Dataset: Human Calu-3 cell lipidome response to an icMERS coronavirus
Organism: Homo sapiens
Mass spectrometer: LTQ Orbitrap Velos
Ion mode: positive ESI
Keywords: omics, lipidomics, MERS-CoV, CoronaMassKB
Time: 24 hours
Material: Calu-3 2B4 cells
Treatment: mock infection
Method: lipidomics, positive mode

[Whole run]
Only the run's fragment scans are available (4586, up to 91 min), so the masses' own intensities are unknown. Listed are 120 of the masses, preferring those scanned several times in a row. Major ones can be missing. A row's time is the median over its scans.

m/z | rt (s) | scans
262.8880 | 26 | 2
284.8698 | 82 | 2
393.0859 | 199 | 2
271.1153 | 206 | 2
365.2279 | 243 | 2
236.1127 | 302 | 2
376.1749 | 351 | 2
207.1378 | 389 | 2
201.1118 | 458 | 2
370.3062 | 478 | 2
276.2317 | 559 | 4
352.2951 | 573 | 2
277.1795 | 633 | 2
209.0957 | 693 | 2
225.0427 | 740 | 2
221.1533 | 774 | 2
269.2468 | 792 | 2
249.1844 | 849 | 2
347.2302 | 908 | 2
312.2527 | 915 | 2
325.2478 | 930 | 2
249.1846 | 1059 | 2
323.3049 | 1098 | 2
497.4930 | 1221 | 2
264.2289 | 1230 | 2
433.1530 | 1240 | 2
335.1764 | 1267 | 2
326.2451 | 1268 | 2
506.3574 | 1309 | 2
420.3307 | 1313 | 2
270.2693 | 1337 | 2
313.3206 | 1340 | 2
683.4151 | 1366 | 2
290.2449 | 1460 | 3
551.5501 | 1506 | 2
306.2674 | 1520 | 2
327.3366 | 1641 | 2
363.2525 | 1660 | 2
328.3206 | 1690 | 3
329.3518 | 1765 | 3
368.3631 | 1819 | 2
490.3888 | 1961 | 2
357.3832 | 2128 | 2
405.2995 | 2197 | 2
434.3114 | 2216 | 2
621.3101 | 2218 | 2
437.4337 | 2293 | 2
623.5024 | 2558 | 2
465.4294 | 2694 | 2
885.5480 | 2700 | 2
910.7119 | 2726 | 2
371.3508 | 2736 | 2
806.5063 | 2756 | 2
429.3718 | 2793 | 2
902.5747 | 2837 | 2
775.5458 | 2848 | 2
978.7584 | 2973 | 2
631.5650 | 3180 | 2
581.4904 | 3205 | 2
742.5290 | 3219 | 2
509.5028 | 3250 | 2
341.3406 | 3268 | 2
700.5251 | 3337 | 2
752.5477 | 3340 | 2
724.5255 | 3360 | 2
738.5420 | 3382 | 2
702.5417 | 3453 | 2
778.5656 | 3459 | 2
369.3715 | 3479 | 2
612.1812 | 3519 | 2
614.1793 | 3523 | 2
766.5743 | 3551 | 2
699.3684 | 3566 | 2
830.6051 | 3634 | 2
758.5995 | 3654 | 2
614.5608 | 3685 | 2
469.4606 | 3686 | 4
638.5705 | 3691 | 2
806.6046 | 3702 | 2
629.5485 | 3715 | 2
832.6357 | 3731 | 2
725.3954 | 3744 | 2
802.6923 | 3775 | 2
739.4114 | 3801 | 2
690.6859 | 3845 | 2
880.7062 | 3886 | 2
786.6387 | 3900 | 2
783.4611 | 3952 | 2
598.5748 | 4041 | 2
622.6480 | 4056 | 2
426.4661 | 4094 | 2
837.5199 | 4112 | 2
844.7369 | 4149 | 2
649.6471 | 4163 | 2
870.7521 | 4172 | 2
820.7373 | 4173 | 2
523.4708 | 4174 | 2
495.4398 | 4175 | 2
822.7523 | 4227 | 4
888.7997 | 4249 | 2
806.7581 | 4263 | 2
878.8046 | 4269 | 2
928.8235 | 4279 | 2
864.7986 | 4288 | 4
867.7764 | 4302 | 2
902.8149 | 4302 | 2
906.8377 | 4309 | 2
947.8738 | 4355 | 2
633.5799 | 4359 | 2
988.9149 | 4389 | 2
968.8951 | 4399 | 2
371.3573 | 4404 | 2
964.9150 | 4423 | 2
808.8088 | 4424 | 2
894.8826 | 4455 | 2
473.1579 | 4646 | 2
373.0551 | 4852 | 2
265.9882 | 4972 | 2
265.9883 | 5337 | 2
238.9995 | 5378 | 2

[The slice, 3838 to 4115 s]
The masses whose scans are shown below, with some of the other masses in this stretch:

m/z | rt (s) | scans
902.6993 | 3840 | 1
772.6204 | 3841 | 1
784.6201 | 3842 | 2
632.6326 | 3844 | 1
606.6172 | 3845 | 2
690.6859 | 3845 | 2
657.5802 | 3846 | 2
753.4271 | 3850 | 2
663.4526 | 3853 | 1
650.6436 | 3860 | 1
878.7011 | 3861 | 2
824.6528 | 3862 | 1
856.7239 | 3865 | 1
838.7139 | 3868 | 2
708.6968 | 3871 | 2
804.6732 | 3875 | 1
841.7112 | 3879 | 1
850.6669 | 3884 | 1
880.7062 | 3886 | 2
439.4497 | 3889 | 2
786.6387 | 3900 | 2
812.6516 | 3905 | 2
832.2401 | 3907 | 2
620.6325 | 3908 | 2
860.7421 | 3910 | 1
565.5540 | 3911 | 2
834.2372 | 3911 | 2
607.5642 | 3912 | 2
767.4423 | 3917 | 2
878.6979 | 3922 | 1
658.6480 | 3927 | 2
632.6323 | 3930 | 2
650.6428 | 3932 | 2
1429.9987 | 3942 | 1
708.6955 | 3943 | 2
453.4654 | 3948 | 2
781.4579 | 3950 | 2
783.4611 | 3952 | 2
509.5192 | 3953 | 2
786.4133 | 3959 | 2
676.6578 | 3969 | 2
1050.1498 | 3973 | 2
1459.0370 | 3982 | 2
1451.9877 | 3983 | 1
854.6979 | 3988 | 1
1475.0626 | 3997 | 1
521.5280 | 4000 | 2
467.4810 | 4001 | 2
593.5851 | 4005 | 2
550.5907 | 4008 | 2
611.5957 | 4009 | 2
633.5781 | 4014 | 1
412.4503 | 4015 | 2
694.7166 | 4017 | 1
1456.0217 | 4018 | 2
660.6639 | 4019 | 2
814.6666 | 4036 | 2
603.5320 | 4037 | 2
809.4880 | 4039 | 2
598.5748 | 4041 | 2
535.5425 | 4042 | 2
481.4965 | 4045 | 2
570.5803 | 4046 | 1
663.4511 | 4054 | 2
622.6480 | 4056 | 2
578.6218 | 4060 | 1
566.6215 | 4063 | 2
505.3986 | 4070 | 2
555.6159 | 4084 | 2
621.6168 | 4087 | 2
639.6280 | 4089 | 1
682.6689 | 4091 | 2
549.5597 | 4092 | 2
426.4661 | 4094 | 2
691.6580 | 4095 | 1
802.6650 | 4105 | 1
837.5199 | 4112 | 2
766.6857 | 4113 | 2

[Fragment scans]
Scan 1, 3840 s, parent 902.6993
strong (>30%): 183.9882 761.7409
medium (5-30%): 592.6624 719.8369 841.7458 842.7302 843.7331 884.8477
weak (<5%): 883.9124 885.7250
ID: Tentative composition C52H98NNaO7P+. Another ion of the same compound would help confirm this.

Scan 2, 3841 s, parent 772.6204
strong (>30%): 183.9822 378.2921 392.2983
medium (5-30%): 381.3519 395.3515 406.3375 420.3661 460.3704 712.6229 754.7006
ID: Tentative composition C44H87NO7P+.

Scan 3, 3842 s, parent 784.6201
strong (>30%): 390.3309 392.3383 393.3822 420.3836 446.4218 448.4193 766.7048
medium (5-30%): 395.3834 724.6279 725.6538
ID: Ion formula C45H87NO7P+; adduct and structure open. This scan alone may not settle the call.

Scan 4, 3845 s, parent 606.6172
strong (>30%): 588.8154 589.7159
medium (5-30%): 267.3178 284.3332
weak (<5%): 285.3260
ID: Ion formula C40H80NO2+; adduct and structure open. This scan alone may not settle the call. Some main peaks are unassigned, so the spectrum may be mixed.

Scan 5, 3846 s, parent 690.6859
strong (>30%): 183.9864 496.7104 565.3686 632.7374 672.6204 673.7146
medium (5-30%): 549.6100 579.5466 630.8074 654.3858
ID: Likely inorganic or metal-containing ion.

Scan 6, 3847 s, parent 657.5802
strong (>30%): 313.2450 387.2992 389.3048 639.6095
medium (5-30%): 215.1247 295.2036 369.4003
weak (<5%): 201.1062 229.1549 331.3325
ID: Tentative composition C43H77O4+. Some main peaks are unassigned, so the spectrum may be mixed.

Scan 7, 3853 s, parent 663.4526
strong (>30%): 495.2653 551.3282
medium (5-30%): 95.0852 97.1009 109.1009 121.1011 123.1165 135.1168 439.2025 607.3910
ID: [M+H]+ of C42H63O4P; probably Tris(2,4-di-tert-butylphenyl)phosphate, CC(C)(C)c1ccc(OP(=O)(Oc2ccc(C(C)(C)C)cc2C(C)(C)C)Oc2ccc(C(C)(C)C)cc2C(C)(C)C)c(C(C)(C)C)c1 or a near isomer. Class: Organic phosphoric acids and derivatives.
Peak formulas, by exact mass:
  95.0852 C7H11+
  97.1009 C7H13+
  109.1009 C8H13+
  121.1011 C9H13+
  123.1165 C9H15+
  135.1168 C10H15+
  439.2025 C26H32O4P+
  495.2653 C30H40O4P+ (C12H24 lost)
  551.3282 C34H48O4P+ (C8H16 lost)
  607.3910 C38H56O4P+ (C4H8 lost)
Chance of each structure for C42H63O4P [M+H]+:
  Tris(2,4-di-tert-butylphenyl)phosphate, CC(C)(C)c1ccc(OP(=O)(Oc2ccc(C(C)(C)C)cc2C(C)(C)C)Oc2ccc(C(C)(C)C)cc2C(C)(C)C)c(C(C)(C)C)c1: 38%
  tris(3,5-ditert-butylphenyl) phosphate, CC(C)(C)c1cc(OP(=O)(Oc2cc(C(C)(C)C)cc(C(C)(C)C)c2)Oc2cc(C(C)(C)C)cc(C(C)(C)C)c2)cc(C(C)(C)C)c1: 4%
  not listed: 58%

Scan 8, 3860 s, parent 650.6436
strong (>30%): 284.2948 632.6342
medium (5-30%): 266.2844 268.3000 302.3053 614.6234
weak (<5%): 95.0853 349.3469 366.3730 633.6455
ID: A weak lead: Cer 42:1;O2, C42H83NO3, [M+H]+.
Peak formulas, by exact mass:
  266.2844 C18H36N+
  268.3000 C18H38N+
  284.2948 C18H38NO+
  302.3053 C18H40NO2+
  614.6234 C42H80NO+ (2 H2O lost)
  632.6342 C42H82NO2+ (H2O lost)

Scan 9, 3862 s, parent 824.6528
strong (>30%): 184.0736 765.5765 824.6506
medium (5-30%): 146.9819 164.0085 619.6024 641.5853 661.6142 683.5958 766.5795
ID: A weak lead: PC O-38:1, C46H92NO7P, [M+Na]+.
Peak formulas, by exact mass:
  146.9819 C2H5NaO4P+
  164.0085 C2H8NNaO4P+
  619.6024 C41H79O3+
  661.6142 C43H81O4+
  765.5765 C43H83NaO7P+ (C3H9N lost)
  824.6506 C46H92NNaO7P+ (precursor)

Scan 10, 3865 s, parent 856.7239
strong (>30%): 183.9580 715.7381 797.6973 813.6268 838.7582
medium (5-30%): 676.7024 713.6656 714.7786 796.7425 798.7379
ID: Tentative composition C50H98NO9+. This scan alone may not settle the call. Some main peaks are unassigned, so the spectrum may be mixed.

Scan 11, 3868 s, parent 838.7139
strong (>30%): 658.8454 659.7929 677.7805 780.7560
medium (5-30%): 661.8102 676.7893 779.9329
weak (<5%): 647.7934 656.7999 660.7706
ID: Ion formula C50H96NO8+; adduct and structure open. This scan alone may not settle the call. Some main peaks are unassigned, so the spectrum may be mixed.

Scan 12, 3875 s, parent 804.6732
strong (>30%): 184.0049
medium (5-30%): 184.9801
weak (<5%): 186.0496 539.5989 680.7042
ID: Tentative composition C46H93NO7P+. The selected precursor is its M+2 isotope peak.

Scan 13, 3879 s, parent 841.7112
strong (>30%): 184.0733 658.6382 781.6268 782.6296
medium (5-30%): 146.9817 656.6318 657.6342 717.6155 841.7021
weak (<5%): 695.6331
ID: Tentative composition C49H98N2O6P+. This scan alone may not settle the call.

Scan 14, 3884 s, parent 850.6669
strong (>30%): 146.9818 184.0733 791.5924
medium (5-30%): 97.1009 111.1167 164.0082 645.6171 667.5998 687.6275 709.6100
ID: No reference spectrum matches. No confident formula. Neutral losses: C3H9N to 791.5924. By mass alone: 111.1167 C8H15+, 97.1009 C7H13+.

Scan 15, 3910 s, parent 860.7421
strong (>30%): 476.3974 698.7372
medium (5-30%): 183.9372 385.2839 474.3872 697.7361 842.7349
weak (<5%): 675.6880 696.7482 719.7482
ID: A weak lead: PC O-42:0, C50H102NO7P, [M+H]+. This scan alone may not settle the call.
Peak formulas, by exact mass:
  842.7349 C50H101NO6P+ (H2O lost)

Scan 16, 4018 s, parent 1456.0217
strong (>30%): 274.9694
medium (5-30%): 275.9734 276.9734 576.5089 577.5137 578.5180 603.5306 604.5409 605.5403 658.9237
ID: Tentative composition C81H149O17P2+. Another ion of the same compound would help confirm this.

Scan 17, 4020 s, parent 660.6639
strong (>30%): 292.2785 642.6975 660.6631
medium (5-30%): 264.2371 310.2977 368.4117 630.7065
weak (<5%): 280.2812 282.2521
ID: Likely inorganic or metal-containing ion.

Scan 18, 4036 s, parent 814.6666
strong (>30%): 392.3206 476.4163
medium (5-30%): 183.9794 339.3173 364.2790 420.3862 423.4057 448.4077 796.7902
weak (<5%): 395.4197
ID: Ion formula C47H93NO7P+; adduct and structure open. This scan alone may not settle the call.

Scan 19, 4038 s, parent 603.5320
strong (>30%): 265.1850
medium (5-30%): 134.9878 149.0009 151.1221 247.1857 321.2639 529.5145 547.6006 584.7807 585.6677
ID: Ion formula C39H71O4+; adduct and structure open. This scan alone may not settle the call. Some main peaks are unassigned, so the spectrum may be mixed.

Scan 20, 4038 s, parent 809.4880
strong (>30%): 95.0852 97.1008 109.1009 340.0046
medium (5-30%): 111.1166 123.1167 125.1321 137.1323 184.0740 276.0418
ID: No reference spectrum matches. No confident formula. By mass alone: 137.1323 C10H17+, 125.1321 C9H17+, 123.1167 C9H15+, 111.1166 C8H15+, 109.1009 C8H13+, 97.1008 C7H13+, 95.0852 C7H11+.

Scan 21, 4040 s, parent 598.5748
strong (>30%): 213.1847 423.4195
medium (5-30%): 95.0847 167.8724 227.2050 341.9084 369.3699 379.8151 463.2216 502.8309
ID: Tentative composition C37H76NO4+. This scan alone may not settle the call.
Peak formulas, by exact mass:
  95.0847 C7H11+
  213.1847 C13H25O2+
  423.4195 C28H55O2+ (C9H21NO2 lost)

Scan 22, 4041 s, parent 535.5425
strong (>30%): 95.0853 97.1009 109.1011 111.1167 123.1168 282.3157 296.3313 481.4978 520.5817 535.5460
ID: Likely inorganic or metal-containing ion. This scan alone may not settle the call.

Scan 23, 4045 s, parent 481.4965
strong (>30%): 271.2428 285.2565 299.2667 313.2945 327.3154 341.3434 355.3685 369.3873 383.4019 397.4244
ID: Tentative composition C32H65O2+. This scan alone may not settle the call. Some main peaks are unassigned, so the spectrum may be mixed.

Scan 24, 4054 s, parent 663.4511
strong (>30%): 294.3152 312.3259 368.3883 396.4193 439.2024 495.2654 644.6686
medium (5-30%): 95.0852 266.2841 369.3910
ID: Ion formula C42H64O4P+; adduct and structure open. This scan alone may not settle the call.

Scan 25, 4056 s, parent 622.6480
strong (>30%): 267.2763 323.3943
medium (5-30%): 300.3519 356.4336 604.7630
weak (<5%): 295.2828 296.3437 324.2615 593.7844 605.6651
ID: Tentative composition C41H84NO2+. This scan alone may not settle the call. Some main peaks are unassigned, so the spectrum may be mixed.

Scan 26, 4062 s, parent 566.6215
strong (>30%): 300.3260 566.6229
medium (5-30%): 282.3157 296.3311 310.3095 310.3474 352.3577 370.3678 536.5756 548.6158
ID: Tentative composition C38H80NO+.
Peak formulas, by exact mass:
  282.3157 C19H40N+
  296.3311 C20H42N+
  300.3260 C19H42NO+
  310.3474 C21H44N+
  536.5756 C36H74NO+ (C2H6 lost)
  566.6229 C38H80NO+ (precursor)
Chance of each structure for C38H79NO [M+H]+:
  CCCCCCCCCCCCCCCCCCC[NH+]([O-])CCCCCCCCCCCCCCCCCCC (in silico): 10%
  not listed: 90%

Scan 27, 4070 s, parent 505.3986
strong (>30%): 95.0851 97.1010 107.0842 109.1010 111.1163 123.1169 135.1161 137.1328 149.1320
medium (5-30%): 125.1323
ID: Tentative composition C30H53N2O4+. This scan alone may not settle the call.
Peak formulas, by exact mass:
  95.0851 C7H11+
  97.1010 C7H13+
  109.1010 C8H13+
  111.1163 C8H15+
  123.1169 C9H15+
  125.1323 C9H17+
  135.1161 C10H15+
  137.1328 C10H17+
  149.1320 C11H17+

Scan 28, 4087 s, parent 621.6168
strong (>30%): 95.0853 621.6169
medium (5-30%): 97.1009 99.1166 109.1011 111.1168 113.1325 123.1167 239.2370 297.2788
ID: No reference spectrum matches. Formula candidates: C41H81O3+, score 0.80. If right, neutral C41H80O3, [M+H]+. If C41H81O3+: fragments: 297.2788 C19H37O2+, 239.2370 C16H31O+, 123.1167 C9H15+, 113.1325 C8H17+, 111.1168 C8H15+, 109.1011 C8H13+, 99.1166 C7H15+, 97.1009 C7H13+, 95.0853 C7H11+.

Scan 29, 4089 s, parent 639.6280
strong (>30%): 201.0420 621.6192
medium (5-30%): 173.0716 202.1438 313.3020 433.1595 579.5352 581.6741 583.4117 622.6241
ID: Tentative composition C41H83O4+.

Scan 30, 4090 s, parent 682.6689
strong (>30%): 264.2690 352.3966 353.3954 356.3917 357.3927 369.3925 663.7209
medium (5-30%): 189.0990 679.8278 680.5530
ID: Tentative composition C43H88NO4+. This scan alone may not settle the call.

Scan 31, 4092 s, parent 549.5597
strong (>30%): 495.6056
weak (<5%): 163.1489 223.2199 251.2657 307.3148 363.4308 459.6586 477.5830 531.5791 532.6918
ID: Tentative composition C37H73O2+. This scan alone may not settle the call. Some main peaks are unassigned, so the spectrum may be mixed.

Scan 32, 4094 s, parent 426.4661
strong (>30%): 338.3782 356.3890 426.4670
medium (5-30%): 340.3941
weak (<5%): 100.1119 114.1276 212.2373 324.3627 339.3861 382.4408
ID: Ion formula C28H60NO+; adduct and structure open.
Peak formulas, by exact mass:
  338.3782 C23H48N+ (C5H12O lost)
  340.3941 C23H50N+ (C5H10O lost)
  356.3890 C23H50NO+ (C5H10 lost)
  382.4408 C26H56N+ (C2H4O lost)
  426.4670 C28H60NO+ (precursor)

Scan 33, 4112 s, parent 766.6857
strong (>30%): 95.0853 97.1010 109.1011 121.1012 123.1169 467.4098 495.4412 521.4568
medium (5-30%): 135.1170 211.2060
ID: C47H92NO6+; most likely C47H88O6 as [M+NH4]+. No structure assigned.
Peak formulas, by exact mass:
  95.0853 C7H11+
  97.1010 C7H13+
  109.1011 C8H13+
  121.1012 C9H13+
  123.1169 C9H15+
  135.1170 C10H15+
  211.2060 C14H27O+
  467.4098 C29H55O4+
  495.4412 C31H59O4+
  521.4568 C33H61O4+

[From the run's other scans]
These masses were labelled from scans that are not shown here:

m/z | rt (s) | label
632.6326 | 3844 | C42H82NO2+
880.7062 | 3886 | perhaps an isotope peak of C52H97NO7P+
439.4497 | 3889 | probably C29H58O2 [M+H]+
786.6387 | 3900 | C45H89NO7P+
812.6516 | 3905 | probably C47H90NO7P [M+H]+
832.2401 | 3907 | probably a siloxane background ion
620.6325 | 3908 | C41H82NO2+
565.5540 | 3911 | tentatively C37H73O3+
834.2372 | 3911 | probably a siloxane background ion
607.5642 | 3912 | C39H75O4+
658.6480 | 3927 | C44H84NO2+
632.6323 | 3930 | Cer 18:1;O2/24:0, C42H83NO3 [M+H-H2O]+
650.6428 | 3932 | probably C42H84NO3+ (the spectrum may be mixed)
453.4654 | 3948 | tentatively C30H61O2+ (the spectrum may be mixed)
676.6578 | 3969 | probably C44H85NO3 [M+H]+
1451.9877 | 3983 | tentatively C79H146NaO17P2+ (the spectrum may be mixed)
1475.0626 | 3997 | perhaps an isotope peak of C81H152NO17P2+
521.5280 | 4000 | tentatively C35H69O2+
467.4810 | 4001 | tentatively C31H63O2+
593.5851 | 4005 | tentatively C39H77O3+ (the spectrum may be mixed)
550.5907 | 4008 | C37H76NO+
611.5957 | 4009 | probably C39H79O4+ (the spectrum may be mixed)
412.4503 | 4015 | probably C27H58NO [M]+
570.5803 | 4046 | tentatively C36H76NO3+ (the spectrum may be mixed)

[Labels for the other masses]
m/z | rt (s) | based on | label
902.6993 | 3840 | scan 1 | tentatively C52H98NNaO7P+
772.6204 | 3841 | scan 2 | tentatively C44H87NO7P+
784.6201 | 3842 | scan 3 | probably C45H87NO7P+
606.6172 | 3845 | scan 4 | probably C40H80NO2+ (the spectrum may be mixed)
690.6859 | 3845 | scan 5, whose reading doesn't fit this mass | not assigned
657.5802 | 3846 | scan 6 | tentatively C43H77O4+ (the spectrum may be mixed)
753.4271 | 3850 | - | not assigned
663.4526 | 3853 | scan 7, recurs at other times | likely Tris(2,4-di-tert-butylphenyl)phosphate or an isomer, C42H63O4P [M+H]+, usually a lab contaminant (perhaps background, or a peak's tail)
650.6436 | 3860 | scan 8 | tentatively Cer 42:1;O2, C42H83NO3 [M+H]+
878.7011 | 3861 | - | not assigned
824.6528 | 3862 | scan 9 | tentatively PC O-38:1, C46H92NO7P [M+Na]+
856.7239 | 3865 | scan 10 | tentatively C50H98NO9+ (the spectrum may be mixed)
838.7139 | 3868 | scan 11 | probably C50H96NO8+ (the spectrum may be mixed)
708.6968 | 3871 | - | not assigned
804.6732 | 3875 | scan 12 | perhaps an isotope peak of C46H93NO7P+
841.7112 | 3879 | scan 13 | tentatively C49H98N2O6P+
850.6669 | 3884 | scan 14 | not assigned
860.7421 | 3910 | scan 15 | tentatively PC O-42:0, C50H102NO7P [M+H]+
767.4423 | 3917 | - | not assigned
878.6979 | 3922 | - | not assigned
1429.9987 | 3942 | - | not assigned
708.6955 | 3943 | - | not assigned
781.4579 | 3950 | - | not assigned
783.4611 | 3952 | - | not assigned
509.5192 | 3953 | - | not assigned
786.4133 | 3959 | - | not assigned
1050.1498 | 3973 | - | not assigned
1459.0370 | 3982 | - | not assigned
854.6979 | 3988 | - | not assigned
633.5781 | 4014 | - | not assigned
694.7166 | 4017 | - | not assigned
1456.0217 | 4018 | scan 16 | tentatively C81H149O17P2+
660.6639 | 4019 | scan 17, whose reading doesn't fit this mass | not assigned
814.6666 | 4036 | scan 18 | probably C47H93NO7P+
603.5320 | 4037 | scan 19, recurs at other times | probably C39H71O4+ (the spectrum may be mixed) (perhaps background, or a peak's tail)
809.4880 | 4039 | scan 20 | not assigned
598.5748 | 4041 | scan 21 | tentatively C37H76NO4+
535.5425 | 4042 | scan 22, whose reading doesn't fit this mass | not assigned
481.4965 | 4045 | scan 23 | tentatively C32H65O2+ (the spectrum may be mixed)
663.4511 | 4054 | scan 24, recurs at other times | probably C42H64O4P+ (perhaps background, or a peak's tail)
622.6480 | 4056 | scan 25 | tentatively C41H84NO2+ (the spectrum may be mixed)
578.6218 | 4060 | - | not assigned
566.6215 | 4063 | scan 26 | tentatively C38H80NO+
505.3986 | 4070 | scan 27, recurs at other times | tentatively C30H53N2O4+ (perhaps background, or a peak's tail)
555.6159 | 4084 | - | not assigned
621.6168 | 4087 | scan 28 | not assigned
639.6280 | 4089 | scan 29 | tentatively C41H83O4+
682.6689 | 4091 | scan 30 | tentatively C43H88NO4+
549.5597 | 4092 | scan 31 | tentatively C37H73O2+ (the spectrum may be mixed)
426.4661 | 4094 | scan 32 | C28H60NO+
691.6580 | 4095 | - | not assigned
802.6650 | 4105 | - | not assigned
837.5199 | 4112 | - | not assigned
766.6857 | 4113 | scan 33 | probably C47H88O6 [M+NH4]+